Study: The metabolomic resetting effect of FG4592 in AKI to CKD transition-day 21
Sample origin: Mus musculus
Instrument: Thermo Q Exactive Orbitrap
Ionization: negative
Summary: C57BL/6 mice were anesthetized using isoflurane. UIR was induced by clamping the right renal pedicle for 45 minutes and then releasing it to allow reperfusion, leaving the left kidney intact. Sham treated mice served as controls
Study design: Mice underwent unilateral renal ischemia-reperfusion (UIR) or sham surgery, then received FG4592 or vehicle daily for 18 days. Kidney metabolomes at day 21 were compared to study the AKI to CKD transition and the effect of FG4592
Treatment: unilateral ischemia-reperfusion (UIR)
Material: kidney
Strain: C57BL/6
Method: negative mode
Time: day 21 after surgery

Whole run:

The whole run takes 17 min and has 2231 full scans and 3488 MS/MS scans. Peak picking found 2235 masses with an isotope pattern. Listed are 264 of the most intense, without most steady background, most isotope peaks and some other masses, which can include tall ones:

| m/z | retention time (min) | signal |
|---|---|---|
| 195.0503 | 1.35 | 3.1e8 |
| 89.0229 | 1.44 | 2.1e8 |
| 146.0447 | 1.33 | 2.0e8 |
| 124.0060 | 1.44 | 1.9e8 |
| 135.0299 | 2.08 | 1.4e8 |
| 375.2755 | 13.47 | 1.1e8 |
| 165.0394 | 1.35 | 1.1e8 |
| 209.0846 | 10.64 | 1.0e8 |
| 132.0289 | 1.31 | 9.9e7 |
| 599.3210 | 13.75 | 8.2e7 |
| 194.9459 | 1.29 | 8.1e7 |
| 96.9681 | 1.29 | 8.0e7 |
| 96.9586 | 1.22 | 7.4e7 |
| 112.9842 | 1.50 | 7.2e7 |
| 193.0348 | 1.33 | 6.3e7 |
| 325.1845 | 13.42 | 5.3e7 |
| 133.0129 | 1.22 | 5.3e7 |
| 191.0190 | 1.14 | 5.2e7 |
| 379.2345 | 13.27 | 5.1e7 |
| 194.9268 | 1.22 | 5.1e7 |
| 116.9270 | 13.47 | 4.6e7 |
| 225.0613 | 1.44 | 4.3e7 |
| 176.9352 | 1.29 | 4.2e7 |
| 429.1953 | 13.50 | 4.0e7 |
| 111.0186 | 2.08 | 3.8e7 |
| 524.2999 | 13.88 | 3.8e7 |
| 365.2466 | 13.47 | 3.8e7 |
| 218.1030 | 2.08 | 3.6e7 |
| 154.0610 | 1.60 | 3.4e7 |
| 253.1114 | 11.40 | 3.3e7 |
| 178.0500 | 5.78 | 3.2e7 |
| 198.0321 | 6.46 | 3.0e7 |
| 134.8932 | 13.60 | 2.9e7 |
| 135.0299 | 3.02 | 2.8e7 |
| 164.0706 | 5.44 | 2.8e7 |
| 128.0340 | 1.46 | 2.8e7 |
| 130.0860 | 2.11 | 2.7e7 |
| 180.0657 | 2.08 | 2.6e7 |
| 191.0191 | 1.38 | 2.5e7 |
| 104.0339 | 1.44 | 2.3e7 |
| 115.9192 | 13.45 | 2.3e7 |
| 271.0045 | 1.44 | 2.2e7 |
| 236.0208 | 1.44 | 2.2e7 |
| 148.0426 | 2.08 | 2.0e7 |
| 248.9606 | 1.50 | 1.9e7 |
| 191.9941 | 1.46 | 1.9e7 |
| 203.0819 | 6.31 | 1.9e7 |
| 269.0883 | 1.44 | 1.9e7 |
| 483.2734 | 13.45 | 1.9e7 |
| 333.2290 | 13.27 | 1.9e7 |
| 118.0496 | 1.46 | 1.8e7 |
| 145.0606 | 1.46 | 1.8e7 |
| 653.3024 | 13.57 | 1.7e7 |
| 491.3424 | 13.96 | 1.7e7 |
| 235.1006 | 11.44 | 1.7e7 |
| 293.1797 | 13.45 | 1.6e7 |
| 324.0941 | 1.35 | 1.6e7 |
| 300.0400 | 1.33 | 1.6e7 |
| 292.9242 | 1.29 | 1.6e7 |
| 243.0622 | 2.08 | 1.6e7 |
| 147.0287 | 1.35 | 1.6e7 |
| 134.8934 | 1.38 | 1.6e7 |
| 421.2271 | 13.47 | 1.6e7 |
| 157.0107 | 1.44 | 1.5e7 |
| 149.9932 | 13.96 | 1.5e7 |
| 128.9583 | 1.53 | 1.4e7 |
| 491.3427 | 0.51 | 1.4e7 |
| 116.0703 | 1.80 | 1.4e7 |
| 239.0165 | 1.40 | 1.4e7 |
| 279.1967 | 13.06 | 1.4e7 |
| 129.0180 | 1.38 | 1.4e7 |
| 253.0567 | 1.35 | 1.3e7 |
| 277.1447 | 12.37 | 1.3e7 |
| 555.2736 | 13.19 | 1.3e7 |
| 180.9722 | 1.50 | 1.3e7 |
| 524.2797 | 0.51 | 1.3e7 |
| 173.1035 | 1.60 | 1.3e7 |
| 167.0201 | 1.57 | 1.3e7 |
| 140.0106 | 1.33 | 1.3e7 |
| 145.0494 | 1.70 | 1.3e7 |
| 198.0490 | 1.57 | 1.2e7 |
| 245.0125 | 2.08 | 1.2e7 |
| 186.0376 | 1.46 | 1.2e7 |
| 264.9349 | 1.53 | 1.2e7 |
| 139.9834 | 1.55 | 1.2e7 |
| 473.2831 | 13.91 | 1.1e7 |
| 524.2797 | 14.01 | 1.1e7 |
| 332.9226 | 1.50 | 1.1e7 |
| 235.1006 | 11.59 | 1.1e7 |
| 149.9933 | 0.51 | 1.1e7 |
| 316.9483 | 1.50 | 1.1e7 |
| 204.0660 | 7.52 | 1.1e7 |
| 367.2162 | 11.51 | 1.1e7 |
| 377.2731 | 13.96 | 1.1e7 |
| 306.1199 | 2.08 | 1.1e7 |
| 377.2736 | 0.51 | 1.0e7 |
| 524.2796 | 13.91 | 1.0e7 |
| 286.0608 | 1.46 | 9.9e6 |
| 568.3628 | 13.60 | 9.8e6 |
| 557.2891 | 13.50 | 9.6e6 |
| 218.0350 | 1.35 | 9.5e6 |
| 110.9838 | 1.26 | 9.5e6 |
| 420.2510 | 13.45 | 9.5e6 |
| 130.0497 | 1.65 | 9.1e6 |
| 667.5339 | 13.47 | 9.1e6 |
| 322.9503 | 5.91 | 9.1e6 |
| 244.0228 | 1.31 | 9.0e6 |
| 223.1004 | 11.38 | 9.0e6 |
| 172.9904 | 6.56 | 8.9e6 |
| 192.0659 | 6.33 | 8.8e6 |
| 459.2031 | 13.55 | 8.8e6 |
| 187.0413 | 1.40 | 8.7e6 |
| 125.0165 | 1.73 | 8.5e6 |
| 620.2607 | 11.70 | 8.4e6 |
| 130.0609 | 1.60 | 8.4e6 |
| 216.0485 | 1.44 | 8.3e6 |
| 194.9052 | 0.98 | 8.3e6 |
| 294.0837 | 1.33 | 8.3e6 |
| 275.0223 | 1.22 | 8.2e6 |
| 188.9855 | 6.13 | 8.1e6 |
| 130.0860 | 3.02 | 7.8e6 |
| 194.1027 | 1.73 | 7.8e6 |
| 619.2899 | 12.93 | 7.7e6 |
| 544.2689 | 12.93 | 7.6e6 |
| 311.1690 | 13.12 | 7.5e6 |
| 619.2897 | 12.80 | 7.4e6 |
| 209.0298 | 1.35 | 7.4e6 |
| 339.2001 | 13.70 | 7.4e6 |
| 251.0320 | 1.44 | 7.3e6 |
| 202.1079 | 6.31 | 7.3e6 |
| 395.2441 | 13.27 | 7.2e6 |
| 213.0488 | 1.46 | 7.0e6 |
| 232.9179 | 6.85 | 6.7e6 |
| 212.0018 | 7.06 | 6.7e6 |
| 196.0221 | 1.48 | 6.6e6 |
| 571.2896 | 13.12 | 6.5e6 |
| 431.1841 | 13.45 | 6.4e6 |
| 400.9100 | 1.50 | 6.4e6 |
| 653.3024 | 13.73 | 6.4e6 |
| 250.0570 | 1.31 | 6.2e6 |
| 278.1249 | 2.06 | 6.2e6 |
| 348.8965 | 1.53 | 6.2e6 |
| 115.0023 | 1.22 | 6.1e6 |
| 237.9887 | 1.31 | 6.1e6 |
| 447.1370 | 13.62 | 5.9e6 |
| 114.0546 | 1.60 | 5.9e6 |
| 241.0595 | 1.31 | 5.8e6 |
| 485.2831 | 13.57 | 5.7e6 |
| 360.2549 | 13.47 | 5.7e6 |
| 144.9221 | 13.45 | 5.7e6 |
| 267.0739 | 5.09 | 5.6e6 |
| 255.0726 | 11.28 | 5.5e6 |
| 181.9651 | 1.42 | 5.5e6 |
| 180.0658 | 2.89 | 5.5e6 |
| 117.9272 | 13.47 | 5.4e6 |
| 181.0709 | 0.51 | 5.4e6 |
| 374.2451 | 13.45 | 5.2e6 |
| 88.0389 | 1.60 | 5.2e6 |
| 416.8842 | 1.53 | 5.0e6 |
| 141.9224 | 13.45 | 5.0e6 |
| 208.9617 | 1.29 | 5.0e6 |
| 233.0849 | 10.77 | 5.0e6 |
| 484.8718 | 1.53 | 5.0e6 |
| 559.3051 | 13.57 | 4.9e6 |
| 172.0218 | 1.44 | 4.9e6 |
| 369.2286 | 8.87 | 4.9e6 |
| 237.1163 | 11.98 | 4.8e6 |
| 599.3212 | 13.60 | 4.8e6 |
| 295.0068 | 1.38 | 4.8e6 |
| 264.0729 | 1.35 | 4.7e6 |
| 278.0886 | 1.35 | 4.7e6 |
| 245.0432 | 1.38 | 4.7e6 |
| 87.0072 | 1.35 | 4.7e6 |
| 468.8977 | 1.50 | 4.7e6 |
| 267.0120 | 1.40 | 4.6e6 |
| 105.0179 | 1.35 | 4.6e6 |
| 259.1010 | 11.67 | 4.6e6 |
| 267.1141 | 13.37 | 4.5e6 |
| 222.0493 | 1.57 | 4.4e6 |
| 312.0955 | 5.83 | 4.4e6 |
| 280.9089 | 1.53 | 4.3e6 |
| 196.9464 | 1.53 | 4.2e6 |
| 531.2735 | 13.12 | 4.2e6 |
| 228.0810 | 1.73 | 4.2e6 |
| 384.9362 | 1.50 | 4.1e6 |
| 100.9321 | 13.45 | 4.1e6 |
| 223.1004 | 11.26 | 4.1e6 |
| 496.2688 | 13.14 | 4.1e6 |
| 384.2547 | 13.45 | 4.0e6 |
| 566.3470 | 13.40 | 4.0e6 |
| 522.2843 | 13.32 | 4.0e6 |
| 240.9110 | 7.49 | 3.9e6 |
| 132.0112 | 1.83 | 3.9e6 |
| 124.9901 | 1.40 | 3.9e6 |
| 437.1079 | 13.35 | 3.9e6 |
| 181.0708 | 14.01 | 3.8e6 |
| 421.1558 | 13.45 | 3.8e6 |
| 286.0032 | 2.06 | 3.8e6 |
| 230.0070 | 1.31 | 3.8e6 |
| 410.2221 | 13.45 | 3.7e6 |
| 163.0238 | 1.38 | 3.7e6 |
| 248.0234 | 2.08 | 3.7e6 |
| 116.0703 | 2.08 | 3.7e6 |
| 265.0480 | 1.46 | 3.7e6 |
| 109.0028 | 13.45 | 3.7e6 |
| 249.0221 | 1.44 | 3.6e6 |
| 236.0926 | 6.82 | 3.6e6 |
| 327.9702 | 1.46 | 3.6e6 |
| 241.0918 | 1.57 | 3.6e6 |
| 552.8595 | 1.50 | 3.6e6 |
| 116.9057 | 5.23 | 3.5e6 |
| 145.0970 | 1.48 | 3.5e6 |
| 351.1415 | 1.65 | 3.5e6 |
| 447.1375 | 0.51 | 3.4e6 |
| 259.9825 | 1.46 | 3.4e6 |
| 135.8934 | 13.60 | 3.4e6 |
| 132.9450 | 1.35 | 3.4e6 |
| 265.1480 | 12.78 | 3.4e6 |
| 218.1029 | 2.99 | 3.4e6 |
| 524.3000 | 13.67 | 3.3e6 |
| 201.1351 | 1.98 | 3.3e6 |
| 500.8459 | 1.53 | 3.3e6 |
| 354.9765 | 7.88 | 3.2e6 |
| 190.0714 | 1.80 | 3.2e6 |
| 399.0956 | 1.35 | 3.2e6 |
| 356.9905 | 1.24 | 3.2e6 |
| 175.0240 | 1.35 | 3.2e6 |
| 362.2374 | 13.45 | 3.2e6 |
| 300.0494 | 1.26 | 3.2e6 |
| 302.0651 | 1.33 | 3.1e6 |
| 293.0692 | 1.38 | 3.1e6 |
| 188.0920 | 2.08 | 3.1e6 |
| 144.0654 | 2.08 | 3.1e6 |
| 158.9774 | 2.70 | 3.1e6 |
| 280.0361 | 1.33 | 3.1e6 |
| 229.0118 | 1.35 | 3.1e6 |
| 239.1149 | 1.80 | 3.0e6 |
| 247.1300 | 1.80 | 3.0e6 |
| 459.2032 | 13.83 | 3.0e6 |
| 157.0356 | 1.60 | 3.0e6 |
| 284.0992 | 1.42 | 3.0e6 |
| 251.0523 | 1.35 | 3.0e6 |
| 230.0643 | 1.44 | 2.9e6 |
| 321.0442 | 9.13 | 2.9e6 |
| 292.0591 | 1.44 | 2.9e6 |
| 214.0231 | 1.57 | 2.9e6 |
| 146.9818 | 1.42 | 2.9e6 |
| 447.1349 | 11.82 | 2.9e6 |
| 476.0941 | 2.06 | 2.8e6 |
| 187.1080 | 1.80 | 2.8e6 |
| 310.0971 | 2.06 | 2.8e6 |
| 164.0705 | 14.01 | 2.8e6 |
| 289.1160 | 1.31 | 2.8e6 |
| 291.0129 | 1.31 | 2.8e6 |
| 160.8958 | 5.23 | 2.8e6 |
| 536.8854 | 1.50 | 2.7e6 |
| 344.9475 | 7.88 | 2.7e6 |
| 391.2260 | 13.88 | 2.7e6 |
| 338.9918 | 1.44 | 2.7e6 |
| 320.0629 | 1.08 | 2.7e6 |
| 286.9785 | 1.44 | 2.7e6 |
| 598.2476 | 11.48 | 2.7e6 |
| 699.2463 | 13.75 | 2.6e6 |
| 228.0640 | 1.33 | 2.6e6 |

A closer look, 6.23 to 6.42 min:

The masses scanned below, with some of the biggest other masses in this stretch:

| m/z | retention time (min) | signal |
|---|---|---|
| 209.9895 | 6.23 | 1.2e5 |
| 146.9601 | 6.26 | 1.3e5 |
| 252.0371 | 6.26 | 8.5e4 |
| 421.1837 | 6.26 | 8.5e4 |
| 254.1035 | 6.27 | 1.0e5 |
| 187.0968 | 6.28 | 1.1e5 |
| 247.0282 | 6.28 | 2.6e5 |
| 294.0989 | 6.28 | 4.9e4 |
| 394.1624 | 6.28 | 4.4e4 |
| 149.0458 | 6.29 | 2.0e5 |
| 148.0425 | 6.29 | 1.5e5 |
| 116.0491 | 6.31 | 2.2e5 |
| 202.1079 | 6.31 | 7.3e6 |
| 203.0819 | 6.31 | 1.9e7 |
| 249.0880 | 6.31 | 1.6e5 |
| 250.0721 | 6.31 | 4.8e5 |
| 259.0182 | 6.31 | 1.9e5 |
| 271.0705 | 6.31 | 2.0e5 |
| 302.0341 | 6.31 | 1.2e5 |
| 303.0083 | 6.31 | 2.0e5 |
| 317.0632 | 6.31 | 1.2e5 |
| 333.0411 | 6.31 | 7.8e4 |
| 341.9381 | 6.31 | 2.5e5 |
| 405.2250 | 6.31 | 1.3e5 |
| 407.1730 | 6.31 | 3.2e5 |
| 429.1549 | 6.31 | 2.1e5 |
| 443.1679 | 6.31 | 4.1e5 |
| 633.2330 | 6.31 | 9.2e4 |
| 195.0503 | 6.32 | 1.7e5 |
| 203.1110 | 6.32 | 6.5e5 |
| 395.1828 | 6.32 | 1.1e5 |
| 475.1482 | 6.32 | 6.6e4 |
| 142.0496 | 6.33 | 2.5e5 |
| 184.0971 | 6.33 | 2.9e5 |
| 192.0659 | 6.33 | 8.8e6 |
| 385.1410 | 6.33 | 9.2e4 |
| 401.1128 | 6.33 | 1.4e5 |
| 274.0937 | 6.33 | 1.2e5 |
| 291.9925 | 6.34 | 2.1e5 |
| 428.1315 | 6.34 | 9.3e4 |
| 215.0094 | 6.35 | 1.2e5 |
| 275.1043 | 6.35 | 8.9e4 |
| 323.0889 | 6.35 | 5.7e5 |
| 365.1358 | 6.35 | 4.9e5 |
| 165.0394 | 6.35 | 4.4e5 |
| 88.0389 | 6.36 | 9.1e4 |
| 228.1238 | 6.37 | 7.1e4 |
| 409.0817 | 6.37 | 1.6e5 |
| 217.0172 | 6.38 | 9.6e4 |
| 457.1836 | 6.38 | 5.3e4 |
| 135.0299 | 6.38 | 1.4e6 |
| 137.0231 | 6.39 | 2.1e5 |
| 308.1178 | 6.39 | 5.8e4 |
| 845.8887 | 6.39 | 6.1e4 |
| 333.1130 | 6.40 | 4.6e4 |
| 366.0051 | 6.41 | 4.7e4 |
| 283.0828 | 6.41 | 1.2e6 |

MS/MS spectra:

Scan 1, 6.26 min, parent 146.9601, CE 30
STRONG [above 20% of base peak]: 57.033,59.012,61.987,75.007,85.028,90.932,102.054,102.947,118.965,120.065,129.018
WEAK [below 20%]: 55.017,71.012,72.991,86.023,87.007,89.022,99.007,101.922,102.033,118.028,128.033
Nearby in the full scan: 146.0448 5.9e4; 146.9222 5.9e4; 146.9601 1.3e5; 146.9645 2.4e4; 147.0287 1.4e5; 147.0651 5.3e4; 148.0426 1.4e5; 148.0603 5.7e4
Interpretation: Neutral losses: CO to 118.965. Small ions: 72.991 C2HO3-. The spectrum may be mixed.

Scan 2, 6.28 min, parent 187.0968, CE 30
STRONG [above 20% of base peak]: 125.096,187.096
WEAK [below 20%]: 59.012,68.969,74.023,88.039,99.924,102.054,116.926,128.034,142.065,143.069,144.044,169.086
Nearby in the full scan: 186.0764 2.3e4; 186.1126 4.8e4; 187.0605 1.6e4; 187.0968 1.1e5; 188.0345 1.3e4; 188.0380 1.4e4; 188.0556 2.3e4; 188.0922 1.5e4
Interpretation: Tentatively Azelaic acid, O=C(O)CCCCCCCC(=O)O (C9H16O4, [M-H]-). (p = 0.53). Likely class: Fatty Acyls.
Possible structures for C9H16O4 [M-H]- (probability):
  Azelaic acid, O=C(O)CCCCCCCC(=O)O (53%)
  3-ethylheptanedioic acid, CCC(CCCC(=O)O)CC(=O)O (6%)
  3,4-dimethylheptanedioic acid, CC(CCC(=O)O)C(C)CC(=O)O (5%)
  none of these (36%)
Assigned peaks:
  187.096: C9H15O4- precursor
  169.086: C9H13O3-
  125.096: C8H13O-
  59.012: C2H3O2-

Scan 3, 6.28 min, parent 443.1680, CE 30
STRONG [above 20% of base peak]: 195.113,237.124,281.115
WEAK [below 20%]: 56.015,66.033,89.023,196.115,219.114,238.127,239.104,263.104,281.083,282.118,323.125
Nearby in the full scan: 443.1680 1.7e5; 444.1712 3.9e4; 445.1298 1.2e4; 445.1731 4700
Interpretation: Neutral losses: C6H10O5 to 281.115. Tentative formulas, best first: C19H27N2O10- 0.13.

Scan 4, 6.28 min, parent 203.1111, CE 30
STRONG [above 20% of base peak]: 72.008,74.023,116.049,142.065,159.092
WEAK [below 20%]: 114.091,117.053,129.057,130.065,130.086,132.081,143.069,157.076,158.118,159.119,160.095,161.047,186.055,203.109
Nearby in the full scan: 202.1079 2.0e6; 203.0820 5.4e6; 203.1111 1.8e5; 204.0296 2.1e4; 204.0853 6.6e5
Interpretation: Ion C9H16NO4-, likely [M-H]- of C9H17NO4; structure open. (p = 0.90) Likely class: Carboxylic acids and derivatives. The selected precursor is its M+1 isotope peak. The spectrum may be mixed.

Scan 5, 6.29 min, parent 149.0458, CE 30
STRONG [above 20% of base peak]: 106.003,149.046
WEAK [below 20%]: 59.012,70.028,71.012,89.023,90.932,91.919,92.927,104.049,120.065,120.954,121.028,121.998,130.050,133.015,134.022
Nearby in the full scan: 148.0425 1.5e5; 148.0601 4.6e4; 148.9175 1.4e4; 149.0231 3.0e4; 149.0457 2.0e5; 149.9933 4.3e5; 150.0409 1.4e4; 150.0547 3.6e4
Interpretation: Tentative composition C6H5N4O-. (p = 0.64).
Assigned peaks:
  149.046: C6H5N4O- precursor
  106.003: C4N3O-

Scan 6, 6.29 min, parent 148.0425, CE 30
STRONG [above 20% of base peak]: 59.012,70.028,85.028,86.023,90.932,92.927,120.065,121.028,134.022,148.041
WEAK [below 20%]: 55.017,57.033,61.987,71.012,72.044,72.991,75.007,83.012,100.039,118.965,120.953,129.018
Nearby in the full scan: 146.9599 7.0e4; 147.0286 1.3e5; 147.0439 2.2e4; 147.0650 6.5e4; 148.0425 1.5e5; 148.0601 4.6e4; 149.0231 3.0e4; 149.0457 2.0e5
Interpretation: Small ions: 86.023 C3H4NO2-, 72.044 C3H6NO-, 71.012 C3H3O2-, 70.028 C3H4NO-, 59.012 C2H3O2-, 57.033 C3H5O-, 55.017 C3H3O-.

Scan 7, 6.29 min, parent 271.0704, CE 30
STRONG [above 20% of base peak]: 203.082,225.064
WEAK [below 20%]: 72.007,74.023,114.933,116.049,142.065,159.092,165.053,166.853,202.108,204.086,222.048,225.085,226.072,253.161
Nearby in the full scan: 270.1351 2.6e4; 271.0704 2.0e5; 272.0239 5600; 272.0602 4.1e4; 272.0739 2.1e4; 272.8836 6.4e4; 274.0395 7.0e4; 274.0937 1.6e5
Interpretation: Neutral losses: CH2O2 to 225.064. Tentative formulas, best first: C14H11N2O4- 0.85. Under C14H11N2O4-: fragment formulas: 225.064 C13H9N2O2-, 116.049 C8H6N-, 74.023 C2H4NO2-.

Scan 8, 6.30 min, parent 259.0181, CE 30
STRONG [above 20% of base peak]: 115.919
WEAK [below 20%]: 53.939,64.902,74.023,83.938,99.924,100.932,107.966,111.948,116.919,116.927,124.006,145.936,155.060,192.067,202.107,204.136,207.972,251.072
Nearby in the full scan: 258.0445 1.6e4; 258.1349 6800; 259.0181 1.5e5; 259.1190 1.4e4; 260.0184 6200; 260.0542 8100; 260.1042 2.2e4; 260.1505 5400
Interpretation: Likely inorganic or metal-containing ion. (p = 0.80)

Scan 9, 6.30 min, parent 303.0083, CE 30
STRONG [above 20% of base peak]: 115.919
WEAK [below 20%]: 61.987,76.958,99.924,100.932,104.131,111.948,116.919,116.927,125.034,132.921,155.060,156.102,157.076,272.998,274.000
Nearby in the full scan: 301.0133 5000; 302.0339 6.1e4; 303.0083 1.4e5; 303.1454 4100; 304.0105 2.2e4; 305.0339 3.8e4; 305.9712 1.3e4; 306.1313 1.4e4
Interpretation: Likely inorganic or metal-containing ion. (p = 0.80)

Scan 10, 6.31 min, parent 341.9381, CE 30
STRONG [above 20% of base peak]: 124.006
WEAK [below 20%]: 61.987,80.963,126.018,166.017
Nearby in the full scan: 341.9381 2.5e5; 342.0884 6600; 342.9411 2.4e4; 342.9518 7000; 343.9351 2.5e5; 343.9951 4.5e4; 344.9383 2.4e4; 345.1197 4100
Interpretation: Tentative formulas, best first: C7H9BrN3O6S- 0.08.

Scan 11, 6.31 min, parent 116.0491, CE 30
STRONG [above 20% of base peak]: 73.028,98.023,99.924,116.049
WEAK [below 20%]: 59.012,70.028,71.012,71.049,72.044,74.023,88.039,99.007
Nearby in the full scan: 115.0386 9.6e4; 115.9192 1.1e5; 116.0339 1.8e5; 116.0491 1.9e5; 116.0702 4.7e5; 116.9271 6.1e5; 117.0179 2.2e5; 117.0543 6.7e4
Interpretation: Unknown. The spectrum may be mixed.

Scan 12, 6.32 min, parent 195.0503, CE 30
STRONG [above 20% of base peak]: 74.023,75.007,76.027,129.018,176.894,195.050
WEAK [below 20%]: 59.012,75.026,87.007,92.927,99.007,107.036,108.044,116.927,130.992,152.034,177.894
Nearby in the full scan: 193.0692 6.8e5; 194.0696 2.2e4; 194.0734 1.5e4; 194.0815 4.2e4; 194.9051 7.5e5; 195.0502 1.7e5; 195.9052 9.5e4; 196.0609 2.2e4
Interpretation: Ion formula C6H11O7-; adduct and structure open. The spectrum may be mixed.

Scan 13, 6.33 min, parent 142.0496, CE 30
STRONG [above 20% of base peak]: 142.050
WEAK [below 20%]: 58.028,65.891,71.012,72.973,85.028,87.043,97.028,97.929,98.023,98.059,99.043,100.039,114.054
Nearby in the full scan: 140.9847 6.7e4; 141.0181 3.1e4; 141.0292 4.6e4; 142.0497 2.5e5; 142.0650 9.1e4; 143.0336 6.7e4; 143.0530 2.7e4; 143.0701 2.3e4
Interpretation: Ion C6H8NO3-, likely [M-H]- of C6H9NO3; structure open. (p = 0.81).
Assigned peaks:
  142.050: C6H8NO3- precursor
  114.054: C5H8NO2-
  100.039: C4H6NO2-
  99.043: C5H7O2-
  98.059: C5H8NO-
  98.023: C4H4NO2-
  97.028: C5H5O2-
  87.043: C4H7O2-
  85.028: C4H5O2-
  71.012: C3H3O2-
  58.028: C2H4NO-

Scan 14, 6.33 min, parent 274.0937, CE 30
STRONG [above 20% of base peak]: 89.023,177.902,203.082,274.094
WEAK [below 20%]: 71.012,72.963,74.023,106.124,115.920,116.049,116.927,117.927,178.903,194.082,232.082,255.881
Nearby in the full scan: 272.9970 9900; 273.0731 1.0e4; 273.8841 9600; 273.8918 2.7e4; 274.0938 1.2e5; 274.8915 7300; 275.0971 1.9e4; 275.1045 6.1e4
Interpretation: Small ions: 89.023 C3H5O3-, 71.012 C3H3O2-.

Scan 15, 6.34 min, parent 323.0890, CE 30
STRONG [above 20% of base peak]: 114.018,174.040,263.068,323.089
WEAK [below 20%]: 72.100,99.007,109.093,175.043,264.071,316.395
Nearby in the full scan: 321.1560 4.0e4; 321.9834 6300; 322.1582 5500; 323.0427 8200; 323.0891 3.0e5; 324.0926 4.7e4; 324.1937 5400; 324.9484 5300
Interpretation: Neutral losses: C2H4O2 to 263.068. Small ions: 114.018 C4H4NO3-. Tentative formulas, best first: C14H15N2O7- 0.31.

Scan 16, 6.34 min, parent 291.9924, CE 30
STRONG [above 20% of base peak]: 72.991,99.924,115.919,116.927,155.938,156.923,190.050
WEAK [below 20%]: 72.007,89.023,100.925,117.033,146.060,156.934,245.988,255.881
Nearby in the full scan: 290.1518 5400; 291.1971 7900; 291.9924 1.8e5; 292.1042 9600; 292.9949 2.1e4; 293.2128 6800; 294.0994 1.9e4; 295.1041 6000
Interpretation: Likely inorganic or metal-containing ion. (p = 0.80)

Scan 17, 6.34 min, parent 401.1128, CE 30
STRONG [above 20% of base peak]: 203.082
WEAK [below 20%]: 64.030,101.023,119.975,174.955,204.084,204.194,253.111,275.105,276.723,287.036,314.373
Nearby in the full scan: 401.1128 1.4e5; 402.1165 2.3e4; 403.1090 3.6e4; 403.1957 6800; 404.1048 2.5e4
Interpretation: Ion C17H22ClN2O7-, likely [M+Cl]- of C17H22N2O7; structure open. Another ion of the same compound would help confirm this. (p = 0.83).
Assigned peaks:
  275.105: C13H20ClO4-
  101.023: C4H5O3-

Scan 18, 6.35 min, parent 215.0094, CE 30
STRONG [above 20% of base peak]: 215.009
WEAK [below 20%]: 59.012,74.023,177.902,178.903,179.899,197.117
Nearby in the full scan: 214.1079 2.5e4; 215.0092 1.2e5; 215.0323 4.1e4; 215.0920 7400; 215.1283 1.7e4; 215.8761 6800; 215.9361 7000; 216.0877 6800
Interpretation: Likely inorganic or metal-containing ion. (p = 0.80)

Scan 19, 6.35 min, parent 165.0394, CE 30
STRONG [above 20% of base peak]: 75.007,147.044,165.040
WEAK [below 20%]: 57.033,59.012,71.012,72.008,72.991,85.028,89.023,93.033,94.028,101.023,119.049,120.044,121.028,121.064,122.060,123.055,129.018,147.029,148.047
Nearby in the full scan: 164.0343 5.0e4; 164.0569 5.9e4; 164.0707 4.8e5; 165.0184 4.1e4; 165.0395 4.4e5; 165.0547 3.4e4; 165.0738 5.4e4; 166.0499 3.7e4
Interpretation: Ion formula C5H9O6-; adduct and structure open.

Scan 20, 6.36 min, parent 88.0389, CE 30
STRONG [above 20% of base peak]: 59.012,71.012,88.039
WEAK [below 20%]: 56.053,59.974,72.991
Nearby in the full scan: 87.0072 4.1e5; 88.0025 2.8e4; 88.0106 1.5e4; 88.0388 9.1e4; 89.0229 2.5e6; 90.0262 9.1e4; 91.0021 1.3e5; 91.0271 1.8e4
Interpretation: Neutral losses: NH3 to 71.012. Tentative formulas, best first: C3H6NO2- 0.78. The first would be C3H7NO2 as [M-H]-. Under C3H6NO2-: fragment formulas: 71.012 C3H3O2-, 59.012 C2H3O2-.

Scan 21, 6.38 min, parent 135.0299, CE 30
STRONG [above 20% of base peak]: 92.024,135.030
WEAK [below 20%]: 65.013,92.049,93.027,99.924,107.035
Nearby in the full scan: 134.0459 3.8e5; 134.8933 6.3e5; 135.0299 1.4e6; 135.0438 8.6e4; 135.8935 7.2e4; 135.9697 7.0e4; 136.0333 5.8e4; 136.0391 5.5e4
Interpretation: Tentative composition C5H3N4O-. A better scan would help confirm this. (p = 0.80).
Assigned peaks:
  135.030: C5H3N4O- precursor
  92.024: C4H2N3-

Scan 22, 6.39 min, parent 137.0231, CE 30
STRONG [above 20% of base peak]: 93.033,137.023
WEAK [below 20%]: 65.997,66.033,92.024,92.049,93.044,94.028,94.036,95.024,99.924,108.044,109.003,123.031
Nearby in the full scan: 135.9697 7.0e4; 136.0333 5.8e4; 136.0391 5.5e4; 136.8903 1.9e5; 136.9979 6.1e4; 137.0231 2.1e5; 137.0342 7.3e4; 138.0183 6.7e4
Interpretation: Neutral losses: CO2 to 93.033. Tentative formulas, best first: C7H5O3- 0.76. The first would be C7H6O3 as [M-H]-. The spectrum may be mixed.

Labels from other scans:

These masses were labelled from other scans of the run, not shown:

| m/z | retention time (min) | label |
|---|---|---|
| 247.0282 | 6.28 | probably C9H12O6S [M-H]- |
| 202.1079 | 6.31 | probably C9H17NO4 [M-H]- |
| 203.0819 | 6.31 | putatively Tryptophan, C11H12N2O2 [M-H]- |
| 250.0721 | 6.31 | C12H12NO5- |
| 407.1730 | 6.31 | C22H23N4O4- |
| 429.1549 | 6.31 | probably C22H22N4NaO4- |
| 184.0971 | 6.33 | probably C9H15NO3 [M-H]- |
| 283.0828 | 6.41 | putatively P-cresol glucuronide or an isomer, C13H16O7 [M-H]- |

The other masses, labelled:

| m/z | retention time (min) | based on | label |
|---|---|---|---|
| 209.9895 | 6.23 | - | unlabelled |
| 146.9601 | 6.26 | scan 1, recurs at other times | unlabelled (perhaps background, or a peak's tail) |
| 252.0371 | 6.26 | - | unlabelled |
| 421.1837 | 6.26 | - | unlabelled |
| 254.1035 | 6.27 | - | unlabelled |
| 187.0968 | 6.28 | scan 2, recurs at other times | tentatively Azelaic acid, C9H16O4 [M-H]- (perhaps background, or a peak's tail) |
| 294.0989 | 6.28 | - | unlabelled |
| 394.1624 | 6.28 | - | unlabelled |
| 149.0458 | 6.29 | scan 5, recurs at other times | tentatively C6H5N4O- (perhaps background, or a peak's tail) |
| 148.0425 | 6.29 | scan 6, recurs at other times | unlabelled (perhaps background, or a peak's tail) |
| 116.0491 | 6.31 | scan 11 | unlabelled |
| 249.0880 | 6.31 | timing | probably [M+HCOO]- of the molecule that gives 203.0819 (putatively Tryptophan) |
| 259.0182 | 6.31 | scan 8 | probably an inorganic or metal-containing ion |
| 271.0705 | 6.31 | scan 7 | unlabelled |
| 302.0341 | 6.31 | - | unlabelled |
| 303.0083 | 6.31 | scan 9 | probably an inorganic or metal-containing ion |
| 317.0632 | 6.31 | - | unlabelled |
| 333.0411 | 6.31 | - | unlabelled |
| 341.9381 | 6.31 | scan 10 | unlabelled |
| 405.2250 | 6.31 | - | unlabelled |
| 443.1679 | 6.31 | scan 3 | unlabelled |
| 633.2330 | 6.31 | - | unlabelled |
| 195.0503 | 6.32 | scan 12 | probably C6H11O7- (the spectrum may be mixed) |
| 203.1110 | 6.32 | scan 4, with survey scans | probably an isotope peak of 202.1079 |
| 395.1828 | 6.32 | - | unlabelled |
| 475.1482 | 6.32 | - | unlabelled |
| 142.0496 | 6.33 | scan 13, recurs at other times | probably C6H9NO3 [M-H]- (perhaps background, or a peak's tail) |
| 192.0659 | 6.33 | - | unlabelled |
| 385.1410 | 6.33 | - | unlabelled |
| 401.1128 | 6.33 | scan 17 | probably C17H22N2O7 [M+Cl]- |
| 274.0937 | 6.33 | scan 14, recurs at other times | unlabelled (perhaps background, or a peak's tail) |
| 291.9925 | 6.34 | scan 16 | probably an inorganic or metal-containing ion |
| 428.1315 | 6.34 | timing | probably [M+NO3]- of the molecule that gives 401.1128 (C17H22N2O7) |
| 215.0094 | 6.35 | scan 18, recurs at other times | probably an inorganic or metal-containing ion (perhaps background, or a peak's tail) |
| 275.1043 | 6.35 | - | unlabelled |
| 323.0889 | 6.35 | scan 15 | unlabelled |
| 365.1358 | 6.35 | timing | probably [M-H]- of the molecule that gives 401.1128 (C17H22N2O7) |
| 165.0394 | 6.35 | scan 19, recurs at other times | probably C5H9O6- (perhaps background, or a peak's tail) |
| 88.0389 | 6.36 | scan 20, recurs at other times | unlabelled (perhaps background, or a peak's tail) |
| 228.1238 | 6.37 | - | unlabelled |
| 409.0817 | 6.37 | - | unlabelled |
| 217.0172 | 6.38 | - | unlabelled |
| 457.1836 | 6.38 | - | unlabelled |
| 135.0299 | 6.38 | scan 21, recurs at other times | tentatively C5H3N4O- (perhaps background, or a peak's tail) |
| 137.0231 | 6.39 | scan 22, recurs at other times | unlabelled (perhaps background, or a peak's tail) |
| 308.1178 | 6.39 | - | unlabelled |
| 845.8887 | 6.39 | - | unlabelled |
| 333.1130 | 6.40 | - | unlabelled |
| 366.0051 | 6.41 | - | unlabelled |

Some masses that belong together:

- At 6.31 min, 2 masses probably come from one molecule, putatively Tryptophan (C11H12N2O2): 203.0819 [M-H]- and 249.0880 [M+HCOO]-.
- At 6.33 min, 3 masses probably come from one molecule, C17H22N2O7: 401.1128 [M+Cl]-, 365.1358 [M-H]- and 428.1315 [M+NO3]-.